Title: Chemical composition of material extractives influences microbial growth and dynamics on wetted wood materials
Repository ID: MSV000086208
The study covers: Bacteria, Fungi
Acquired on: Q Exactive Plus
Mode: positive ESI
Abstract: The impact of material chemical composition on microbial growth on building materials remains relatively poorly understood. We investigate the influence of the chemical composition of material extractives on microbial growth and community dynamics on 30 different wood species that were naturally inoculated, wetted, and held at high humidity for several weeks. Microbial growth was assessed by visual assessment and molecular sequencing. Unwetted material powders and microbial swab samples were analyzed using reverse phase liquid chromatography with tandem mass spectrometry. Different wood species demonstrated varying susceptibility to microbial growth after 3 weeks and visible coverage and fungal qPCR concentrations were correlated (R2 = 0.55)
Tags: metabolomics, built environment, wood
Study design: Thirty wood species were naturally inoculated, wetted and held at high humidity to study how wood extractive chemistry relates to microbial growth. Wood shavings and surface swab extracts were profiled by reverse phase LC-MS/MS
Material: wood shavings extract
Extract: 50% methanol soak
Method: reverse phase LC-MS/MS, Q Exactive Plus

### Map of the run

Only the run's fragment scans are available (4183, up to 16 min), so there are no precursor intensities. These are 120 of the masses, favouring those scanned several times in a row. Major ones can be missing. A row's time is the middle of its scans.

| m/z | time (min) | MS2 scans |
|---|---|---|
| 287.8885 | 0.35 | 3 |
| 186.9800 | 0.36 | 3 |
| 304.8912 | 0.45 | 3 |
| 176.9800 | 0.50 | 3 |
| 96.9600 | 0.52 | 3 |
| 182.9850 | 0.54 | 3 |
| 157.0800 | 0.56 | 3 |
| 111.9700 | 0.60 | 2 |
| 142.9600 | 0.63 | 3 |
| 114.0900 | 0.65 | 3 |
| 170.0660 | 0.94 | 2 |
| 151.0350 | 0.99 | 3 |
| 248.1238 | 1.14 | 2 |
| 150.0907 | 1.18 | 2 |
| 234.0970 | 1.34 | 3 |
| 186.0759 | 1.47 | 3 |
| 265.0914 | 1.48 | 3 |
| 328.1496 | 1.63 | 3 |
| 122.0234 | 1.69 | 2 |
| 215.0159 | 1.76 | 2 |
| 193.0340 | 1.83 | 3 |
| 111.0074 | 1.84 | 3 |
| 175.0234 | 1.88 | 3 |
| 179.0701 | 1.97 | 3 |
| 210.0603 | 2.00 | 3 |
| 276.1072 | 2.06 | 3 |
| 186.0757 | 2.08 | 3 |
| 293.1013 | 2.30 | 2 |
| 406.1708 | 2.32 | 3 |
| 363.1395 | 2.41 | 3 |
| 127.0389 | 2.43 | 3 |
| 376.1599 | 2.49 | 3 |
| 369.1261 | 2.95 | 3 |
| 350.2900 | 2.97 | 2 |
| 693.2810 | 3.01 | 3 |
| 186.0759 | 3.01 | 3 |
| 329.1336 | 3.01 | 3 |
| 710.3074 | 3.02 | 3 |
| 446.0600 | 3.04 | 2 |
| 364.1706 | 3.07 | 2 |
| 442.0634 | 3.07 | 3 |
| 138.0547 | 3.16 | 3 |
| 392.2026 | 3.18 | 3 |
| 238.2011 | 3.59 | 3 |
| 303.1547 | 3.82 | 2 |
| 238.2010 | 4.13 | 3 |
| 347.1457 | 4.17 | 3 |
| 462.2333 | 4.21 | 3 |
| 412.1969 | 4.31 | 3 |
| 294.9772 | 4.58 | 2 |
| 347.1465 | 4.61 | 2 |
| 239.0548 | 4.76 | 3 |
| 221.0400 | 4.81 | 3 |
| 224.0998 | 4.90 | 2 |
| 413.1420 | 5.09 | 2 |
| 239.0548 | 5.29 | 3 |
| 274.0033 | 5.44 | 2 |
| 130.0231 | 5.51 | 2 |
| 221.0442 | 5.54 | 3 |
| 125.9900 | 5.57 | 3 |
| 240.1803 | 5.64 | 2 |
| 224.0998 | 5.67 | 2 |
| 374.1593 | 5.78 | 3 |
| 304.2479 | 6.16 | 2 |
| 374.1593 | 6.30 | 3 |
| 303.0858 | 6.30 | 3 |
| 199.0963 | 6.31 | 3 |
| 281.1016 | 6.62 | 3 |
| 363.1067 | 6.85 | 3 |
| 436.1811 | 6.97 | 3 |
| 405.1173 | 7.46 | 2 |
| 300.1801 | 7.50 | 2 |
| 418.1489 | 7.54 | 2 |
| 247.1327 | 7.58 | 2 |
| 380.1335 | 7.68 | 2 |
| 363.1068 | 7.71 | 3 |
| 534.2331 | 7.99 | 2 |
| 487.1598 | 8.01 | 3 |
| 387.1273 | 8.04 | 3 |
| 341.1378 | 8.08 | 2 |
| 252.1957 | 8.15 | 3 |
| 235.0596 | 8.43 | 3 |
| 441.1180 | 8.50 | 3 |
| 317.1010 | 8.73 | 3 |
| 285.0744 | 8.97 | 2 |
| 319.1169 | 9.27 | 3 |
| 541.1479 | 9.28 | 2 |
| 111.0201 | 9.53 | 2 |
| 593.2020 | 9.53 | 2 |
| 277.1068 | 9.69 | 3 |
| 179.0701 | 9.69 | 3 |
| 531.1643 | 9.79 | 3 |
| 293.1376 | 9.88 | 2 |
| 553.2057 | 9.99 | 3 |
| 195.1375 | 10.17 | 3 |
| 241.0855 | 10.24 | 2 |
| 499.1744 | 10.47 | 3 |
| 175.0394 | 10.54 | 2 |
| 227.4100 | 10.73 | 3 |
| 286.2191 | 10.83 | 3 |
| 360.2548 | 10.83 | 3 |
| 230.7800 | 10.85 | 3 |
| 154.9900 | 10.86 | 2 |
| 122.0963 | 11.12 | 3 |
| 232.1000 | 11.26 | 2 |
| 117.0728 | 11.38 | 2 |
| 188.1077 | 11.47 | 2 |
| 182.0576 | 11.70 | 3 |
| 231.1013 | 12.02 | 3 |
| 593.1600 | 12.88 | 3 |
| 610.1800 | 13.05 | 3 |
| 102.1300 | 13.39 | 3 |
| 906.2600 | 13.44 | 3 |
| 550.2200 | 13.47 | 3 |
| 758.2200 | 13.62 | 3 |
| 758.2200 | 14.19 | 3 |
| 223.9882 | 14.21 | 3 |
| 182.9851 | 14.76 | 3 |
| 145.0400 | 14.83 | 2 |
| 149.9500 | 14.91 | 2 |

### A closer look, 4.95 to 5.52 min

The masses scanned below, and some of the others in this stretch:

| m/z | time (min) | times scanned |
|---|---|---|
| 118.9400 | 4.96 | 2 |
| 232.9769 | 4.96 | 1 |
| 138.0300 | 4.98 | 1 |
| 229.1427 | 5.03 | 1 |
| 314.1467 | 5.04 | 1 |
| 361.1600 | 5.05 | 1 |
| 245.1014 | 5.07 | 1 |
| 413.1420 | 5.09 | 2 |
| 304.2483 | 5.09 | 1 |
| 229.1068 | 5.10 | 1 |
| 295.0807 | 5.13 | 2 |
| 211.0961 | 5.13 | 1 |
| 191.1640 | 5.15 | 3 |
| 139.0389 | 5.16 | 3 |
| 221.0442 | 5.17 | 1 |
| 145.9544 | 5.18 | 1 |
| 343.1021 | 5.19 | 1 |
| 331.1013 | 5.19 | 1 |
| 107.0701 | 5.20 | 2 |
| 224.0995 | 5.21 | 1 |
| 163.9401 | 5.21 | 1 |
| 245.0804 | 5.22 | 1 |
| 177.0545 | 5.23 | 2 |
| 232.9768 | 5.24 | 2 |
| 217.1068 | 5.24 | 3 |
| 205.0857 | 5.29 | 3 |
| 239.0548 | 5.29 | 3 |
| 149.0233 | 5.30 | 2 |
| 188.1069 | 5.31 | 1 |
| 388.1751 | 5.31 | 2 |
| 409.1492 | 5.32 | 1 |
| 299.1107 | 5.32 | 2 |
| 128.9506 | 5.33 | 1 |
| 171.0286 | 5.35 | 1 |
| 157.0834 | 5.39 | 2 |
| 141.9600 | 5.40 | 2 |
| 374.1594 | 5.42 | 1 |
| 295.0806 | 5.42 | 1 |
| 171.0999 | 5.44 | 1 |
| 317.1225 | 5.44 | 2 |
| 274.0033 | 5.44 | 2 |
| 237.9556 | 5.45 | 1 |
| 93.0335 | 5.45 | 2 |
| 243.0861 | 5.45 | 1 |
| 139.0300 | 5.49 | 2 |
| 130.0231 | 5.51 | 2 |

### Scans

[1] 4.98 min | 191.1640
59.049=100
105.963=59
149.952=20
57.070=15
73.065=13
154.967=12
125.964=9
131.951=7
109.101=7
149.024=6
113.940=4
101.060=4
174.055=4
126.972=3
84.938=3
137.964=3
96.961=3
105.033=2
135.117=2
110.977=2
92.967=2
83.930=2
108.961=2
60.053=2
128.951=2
Ion C10H23O3+, likely [M+H]+ of C10H22O3; structure open.
Peaks: 109.101: C8H13+; 101.060: C5H9O2+; 73.065: C4H9O+; 59.049: C3H7O+; 57.070: C4H9+
Possible structures for C10H22O3 [M+H]+ (probability): 1-(1-butoxypropan-2-yloxy)propan-2-ol, CCCCOCC(C)OCC(C)O (0.18); 2-(2-butoxypropoxy)propan-1-ol, CCCCOC(C)COC(C)CO (0.05); none of these (0.77)

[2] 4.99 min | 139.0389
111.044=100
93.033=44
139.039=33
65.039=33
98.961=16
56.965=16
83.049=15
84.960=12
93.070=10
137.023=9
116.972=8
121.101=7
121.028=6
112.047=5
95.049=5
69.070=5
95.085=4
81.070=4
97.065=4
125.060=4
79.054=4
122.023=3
[M+H]+ of C7H6O3; best candidate, uncertain: 3,4-Dihydroxybenzaldehyde, O=Cc1ccc(O)c(O)c1.
Peaks: 139.039: C7H7O3+ precursor; 121.028: C7H5O2+ (loss of H2O); 111.044: C6H7O2+ (loss of CO); 95.049: C6H7O+ (loss of CO2); 93.033: C6H5O+ (loss of CH2O2); 83.049: C5H7O+ (loss of C2O2); 65.039: C5H5+ (loss of C2H2O3)
Possible structures for C7H6O3 [M+H]+ (probability): 3,4-Dihydroxybenzaldehyde, O=Cc1ccc(O)c(O)c1 (0.60); 2,3-Dihydroxybenzaldehyde, O=Cc1cccc(O)c1O (0.06); 2,5-Dihydroxybenzaldehyde, O=Cc1cc(O)ccc1O (0.04); none of these (0.30)

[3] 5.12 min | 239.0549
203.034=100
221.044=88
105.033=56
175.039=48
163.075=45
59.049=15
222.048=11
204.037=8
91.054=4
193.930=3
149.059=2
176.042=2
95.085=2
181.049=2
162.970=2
Ion C11H11O6+, likely [M+H]+ of C11H10O6; structure open.
Peaks: 221.044: C11H9O5+ (loss of H2O); 203.034: C11H7O4+ (loss of 2 H2O); 175.039: C10H7O3+ (loss of CH2O2 + H2O); 105.033: C7H5O+; 91.054: C7H7+; 59.049: C3H7O+

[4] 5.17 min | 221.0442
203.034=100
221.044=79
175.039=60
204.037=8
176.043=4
Ion formula C11H9O5+; adduct and structure open.
Peaks: 221.044: C11H9O5+ precursor; 203.034: C11H7O4+ (loss of H2O); 175.039: C10H7O3+ (loss of CH2O2)

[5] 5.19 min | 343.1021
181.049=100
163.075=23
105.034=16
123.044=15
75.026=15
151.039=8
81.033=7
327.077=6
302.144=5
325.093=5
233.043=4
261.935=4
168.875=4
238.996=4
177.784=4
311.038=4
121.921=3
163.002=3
Tentative composition C15H19O9+.
Peaks: 325.093: C15H17O8+ (loss of H2O); 233.043: C12H9O5+; 181.049: C9H9O4+; 163.075: C10H11O2+; 151.039: C8H7O3+; 123.044: C7H7O2+; 105.034: C7H5O+; 81.033: C5H5O+
Possible structures for C15H20O10 [M+H-H2O]+ (probability): COc1cc(C(=O)OCC2OC(O)C(O)C(O)C2O)cc(OC)c1O (0.40); none of these (0.60)

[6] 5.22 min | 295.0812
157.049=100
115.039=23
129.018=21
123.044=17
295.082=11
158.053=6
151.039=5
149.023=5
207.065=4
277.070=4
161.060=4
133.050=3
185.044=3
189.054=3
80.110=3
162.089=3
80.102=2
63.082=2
Tentative composition C14H15O7+.
Peaks: 295.082: C14H15O7+ precursor; 207.065: C11H11O4+ (loss of C3H4O3); 157.049: C7H9O4+; 151.039: C8H7O3+; 149.023: C8H5O3+; 129.018: C5H5O4+; 123.044: C7H7O2+; 115.039: C5H7O3+

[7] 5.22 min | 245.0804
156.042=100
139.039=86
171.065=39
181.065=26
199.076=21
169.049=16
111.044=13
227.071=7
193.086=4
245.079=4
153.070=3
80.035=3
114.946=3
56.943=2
Likely piceatannol, Oc1cc(O)cc(C=Cc2ccc(O)c(O)c2)c1 (C14H12O4, [M+H]+).
Peaks: 245.079: C14H13O4+ precursor; 227.071: C14H11O3+ (loss of H2O); 199.076: C13H11O2+ (loss of CH2O2); 181.065: C13H9O+ (loss of CH2O2 + H2O); 169.049: C8H9O4+ (loss of C6H4); 139.039: C7H7O3+; 111.044: C6H7O2+
Possible structures for C14H12O4 [M+H]+ (probability): piceatannol, Oc1cc(O)cc(C=Cc2ccc(O)c(O)c2)c1 (0.88); none of these (0.12)

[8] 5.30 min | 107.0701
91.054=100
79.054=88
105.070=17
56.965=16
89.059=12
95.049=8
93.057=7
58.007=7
Ion formula C4H11O3+; adduct and structure open. Much of the strong signal is not assigned to this ion.

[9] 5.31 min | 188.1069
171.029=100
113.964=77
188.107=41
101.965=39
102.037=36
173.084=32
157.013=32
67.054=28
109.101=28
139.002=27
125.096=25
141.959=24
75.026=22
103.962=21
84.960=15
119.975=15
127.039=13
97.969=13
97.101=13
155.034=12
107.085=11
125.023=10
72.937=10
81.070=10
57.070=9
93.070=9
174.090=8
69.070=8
Fragments with one fitting formula: 109.101 C8H13+, 107.085 C8H11+, 93.070 C7H9+, 81.070 C6H9+, 69.070 C5H9+, 67.054 C5H7+. Formula: undetermined. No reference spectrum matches.

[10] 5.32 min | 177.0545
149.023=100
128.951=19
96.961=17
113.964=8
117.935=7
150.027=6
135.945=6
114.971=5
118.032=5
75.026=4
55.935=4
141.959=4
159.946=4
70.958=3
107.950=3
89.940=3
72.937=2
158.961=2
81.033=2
[M+H-H2O]+ of C10H10O4; probably Monoethyl phthalate, CCOC(=O)c1ccccc1C(=O)O or a near isomer.
Peaks: 149.023: C8H5O3+ (loss of C2H4)
Possible structures for C10H10O4 [M+H-H2O]+ (probability): Monoethyl phthalate, CCOC(=O)c1ccccc1C(=O)O (0.26); none of these (0.74)

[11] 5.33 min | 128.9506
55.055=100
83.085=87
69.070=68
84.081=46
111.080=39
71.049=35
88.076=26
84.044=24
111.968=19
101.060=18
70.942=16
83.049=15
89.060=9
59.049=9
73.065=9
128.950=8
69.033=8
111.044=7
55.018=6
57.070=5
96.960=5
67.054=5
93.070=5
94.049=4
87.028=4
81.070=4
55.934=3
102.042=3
Formula: undetermined. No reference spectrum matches.

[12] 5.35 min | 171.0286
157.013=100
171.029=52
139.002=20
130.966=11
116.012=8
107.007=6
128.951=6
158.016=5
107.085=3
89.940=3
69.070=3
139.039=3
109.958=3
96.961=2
Ion C7H7O5+, likely [M+H]+ of C7H6O5; structure open.
Peaks: 171.029: C7H7O5+ precursor; 157.013: C6H5O5+ (loss of CH2)
Possible structures for C7H6O5 [M+H]+ (probability): methyl furo[3,4-d][1,3]dioxole-4-carboxylate, COC(=O)c1occ2c1OCO2 (0.07); COC(=O)c1c(O)occc1=O (in silico) (0.03); none of these (0.90)

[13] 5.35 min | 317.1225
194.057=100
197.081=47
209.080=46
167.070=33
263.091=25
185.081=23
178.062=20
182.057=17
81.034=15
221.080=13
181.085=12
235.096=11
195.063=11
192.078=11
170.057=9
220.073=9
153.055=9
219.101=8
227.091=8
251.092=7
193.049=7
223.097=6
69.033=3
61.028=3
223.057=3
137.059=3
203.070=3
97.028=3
Ion C14H21O8+, likely [M+H]+ of C14H20O8; structure open.
Peaks: 263.091: C14H15O5+ (loss of 3 H2O); 251.092: C13H15O5+; 235.096: C13H15O4+; 227.091: C11H15O5+ (loss of C3H6O3); 223.097: C12H15O4+ (loss of C2H6O4); 221.080: C12H13O4+; 219.101: C13H15O3+; 209.080: C11H13O4+; 197.081: C10H13O4+; 185.081: C9H13O4+; 181.085: C10H13O3+; 167.070: C9H11O3+; 153.055: C8H9O3+; 81.034: C5H5O+

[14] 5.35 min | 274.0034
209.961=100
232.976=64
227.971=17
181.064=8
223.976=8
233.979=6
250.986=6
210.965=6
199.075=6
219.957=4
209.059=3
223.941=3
Reads as inorganic or metal-containing ion.

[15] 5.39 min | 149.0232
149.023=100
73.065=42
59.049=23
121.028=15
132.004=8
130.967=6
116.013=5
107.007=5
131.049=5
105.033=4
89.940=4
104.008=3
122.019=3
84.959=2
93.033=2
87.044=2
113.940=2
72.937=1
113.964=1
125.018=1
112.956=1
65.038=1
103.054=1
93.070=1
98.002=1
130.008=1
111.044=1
Tentative composition C8H5O3+. A better scan would help confirm this.

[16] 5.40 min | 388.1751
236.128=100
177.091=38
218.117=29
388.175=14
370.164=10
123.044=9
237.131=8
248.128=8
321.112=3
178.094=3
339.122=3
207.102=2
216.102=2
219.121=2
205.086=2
Ion C21H26NO6+, likely [M+H]+ of C21H25NO6; structure open.
Peaks: 388.175: C21H26NO6+ precursor; 370.164: C21H24NO5+ (loss of H2O); 248.128: C14H18NO3+; 236.128: C13H18NO3+; 218.117: C13H16NO2+; 177.091: C11H13O2+; 123.044: C7H7O2+

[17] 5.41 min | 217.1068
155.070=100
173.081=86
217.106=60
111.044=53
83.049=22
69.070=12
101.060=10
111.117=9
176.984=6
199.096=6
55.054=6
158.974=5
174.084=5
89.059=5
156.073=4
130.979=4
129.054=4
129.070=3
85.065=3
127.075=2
[M+H]+ of C10H16O5; best candidate, uncertain: Lactone G (AA-DEG), O=C1CCCCC(=O)OCCOCCO1.
Peaks: 217.106: C10H17O5+ precursor; 199.096: C10H15O4+ (loss of H2O); 173.081: C8H13O4+ (loss of C2H4O); 155.070: C8H11O3+ (loss of C2H6O2); 111.117: C8H15+; 111.044: C6H7O2+; 101.060: C5H9O2+; 89.059: C4H9O2+; 83.049: C5H7O+; 69.070: C5H9+; 55.054: C4H7+
Possible structures for C10H16O5 [M+H]+ (probability): Lactone G (AA-DEG), O=C1CCCCC(=O)OCCOCCO1 (0.61); none of these (0.39)

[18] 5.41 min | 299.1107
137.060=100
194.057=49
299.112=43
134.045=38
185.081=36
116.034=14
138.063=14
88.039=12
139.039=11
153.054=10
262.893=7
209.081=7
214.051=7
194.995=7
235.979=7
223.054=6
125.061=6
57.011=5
Neutral losses: C6H10O4 to 153.054, C6H10O5 to 137.060. Fragments with one fitting formula: 125.061 C7H9O2+, 116.034 C4H6NO3+, 88.039 C3H6NO2+. Formula: undetermined. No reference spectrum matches.

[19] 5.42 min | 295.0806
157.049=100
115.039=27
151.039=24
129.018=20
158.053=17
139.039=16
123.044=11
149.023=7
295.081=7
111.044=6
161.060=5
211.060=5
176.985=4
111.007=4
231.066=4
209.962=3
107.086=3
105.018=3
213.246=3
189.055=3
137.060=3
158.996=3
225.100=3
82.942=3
Tentative composition C14H15O7+.
Peaks: 295.081: C14H15O7+ precursor; 211.060: C10H11O5+ (loss of C4H4O2); 161.060: C10H9O2+; 157.049: C7H9O4+; 151.039: C8H7O3+; 149.023: C8H5O3+; 139.039: C7H7O3+; 129.018: C5H5O4+; 123.044: C7H7O2+; 115.039: C5H7O3+; 111.044: C6H7O2+

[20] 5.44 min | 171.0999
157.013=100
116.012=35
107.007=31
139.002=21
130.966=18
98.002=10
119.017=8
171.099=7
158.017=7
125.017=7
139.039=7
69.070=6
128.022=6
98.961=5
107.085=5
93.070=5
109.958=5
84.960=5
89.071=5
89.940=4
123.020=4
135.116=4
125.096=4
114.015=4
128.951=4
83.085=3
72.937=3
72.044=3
Tentative composition C9H15O3+. A better scan would help confirm this. Much of the strong signal is not assigned to this ion.

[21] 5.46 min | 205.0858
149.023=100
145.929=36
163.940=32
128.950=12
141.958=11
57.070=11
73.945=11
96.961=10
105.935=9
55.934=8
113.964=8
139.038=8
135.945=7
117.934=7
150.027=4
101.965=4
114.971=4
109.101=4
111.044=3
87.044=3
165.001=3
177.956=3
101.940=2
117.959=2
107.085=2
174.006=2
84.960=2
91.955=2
[M+H-H2O]+ of C12H14O4; best candidate, uncertain: Monobutyl phthalate, CCCCOC(=O)c1ccccc1C(=O)O. Much of the strong signal is not assigned to this ion.

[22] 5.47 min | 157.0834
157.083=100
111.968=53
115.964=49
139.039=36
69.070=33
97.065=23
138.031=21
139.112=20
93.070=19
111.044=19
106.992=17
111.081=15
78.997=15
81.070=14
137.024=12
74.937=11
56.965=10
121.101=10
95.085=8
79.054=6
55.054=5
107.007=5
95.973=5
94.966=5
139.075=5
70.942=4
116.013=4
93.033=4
Tentative composition C6H14NaO3+. This spectrum alone may not be enough to confirm it. Much of the strong signal is not assigned to this ion.

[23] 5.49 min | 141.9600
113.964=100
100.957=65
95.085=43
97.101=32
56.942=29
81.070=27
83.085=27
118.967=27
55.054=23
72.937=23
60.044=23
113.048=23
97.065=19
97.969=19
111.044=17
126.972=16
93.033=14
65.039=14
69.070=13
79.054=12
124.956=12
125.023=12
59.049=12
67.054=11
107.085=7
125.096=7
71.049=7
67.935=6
Probably not a sample metabolite as such: iron adduct ion, FeC3H4NO2+.

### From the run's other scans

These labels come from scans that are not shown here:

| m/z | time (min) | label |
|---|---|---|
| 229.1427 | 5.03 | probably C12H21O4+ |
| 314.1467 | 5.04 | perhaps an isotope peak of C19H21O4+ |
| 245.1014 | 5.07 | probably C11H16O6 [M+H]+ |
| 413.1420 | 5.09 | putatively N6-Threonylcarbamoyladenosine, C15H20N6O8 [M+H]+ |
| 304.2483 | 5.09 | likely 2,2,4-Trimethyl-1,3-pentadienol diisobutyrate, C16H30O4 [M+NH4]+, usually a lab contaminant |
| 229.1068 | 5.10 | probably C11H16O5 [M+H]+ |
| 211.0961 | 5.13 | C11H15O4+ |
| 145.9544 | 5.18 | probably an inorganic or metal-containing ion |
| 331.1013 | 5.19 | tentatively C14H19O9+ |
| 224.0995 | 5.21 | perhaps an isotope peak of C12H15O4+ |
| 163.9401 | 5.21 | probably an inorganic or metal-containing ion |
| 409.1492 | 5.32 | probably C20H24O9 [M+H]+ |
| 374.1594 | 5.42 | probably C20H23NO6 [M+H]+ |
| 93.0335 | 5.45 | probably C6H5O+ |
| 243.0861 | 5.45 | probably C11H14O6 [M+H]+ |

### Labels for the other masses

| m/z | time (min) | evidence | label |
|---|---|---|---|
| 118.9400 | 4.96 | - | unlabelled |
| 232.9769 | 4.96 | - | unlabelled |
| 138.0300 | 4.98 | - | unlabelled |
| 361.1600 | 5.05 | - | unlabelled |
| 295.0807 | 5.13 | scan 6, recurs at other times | tentatively C14H15O7+ (perhaps background, or a peak's tail) |
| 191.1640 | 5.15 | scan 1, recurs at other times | probably C10H22O3 [M+H]+ (perhaps background, or a peak's tail) |
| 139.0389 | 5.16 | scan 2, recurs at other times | tentatively 3,4-Dihydroxybenzaldehyde, C7H6O3 [M+H]+ (perhaps background, or a peak's tail) |
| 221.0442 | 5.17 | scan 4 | C11H9O5+ |
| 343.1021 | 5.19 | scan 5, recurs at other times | tentatively C15H19O9+ (perhaps background, or a peak's tail) |
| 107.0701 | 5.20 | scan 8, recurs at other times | probably C4H11O3+ (the spectrum may be mixed) (perhaps background, or a peak's tail) |
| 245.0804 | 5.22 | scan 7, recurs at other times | likely piceatannol, C14H12O4 [M+H]+ (perhaps background, or a peak's tail) |
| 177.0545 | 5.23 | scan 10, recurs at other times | likely Monoethyl phthalate or an isomer, C10H10O4 [M+H-H2O]+, usually a lab contaminant (perhaps background, or a peak's tail) |
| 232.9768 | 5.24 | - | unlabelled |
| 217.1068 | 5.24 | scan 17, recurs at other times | tentatively Lactone G (AA-DEG), C10H16O5 [M+H]+, usually a lab contaminant (perhaps background, or a peak's tail) |
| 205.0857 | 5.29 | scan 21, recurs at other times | tentatively Monobutyl phthalate, C12H14O4 [M+H-H2O]+ (the spectrum may be mixed), usually a lab contaminant (perhaps background, or a peak's tail) |
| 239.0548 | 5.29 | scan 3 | probably C11H10O6 [M+H]+ |
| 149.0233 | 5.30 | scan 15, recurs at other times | tentatively C8H5O3+ (perhaps background, or a peak's tail) |
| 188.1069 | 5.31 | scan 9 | unlabelled |
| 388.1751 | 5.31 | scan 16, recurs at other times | probably C21H25NO6 [M+H]+ (perhaps background, or a peak's tail) |
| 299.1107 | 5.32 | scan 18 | unlabelled |
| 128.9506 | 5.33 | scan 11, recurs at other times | unlabelled (perhaps background, or a peak's tail) |
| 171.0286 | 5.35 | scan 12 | probably C7H6O5 [M+H]+ |
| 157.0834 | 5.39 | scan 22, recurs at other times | tentatively C6H14NaO3+ (the spectrum may be mixed) (perhaps background, or a peak's tail) |
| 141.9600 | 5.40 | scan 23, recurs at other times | probably an iron adduct ion (perhaps background, or a peak's tail) |
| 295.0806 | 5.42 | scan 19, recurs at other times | tentatively C14H15O7+ (perhaps background, or a peak's tail) |
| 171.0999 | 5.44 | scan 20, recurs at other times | tentatively C9H15O3+ (the spectrum may be mixed) (perhaps background, or a peak's tail) |
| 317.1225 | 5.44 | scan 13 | probably C14H20O8 [M+H]+ |
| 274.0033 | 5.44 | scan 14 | probably an inorganic or metal-containing ion |
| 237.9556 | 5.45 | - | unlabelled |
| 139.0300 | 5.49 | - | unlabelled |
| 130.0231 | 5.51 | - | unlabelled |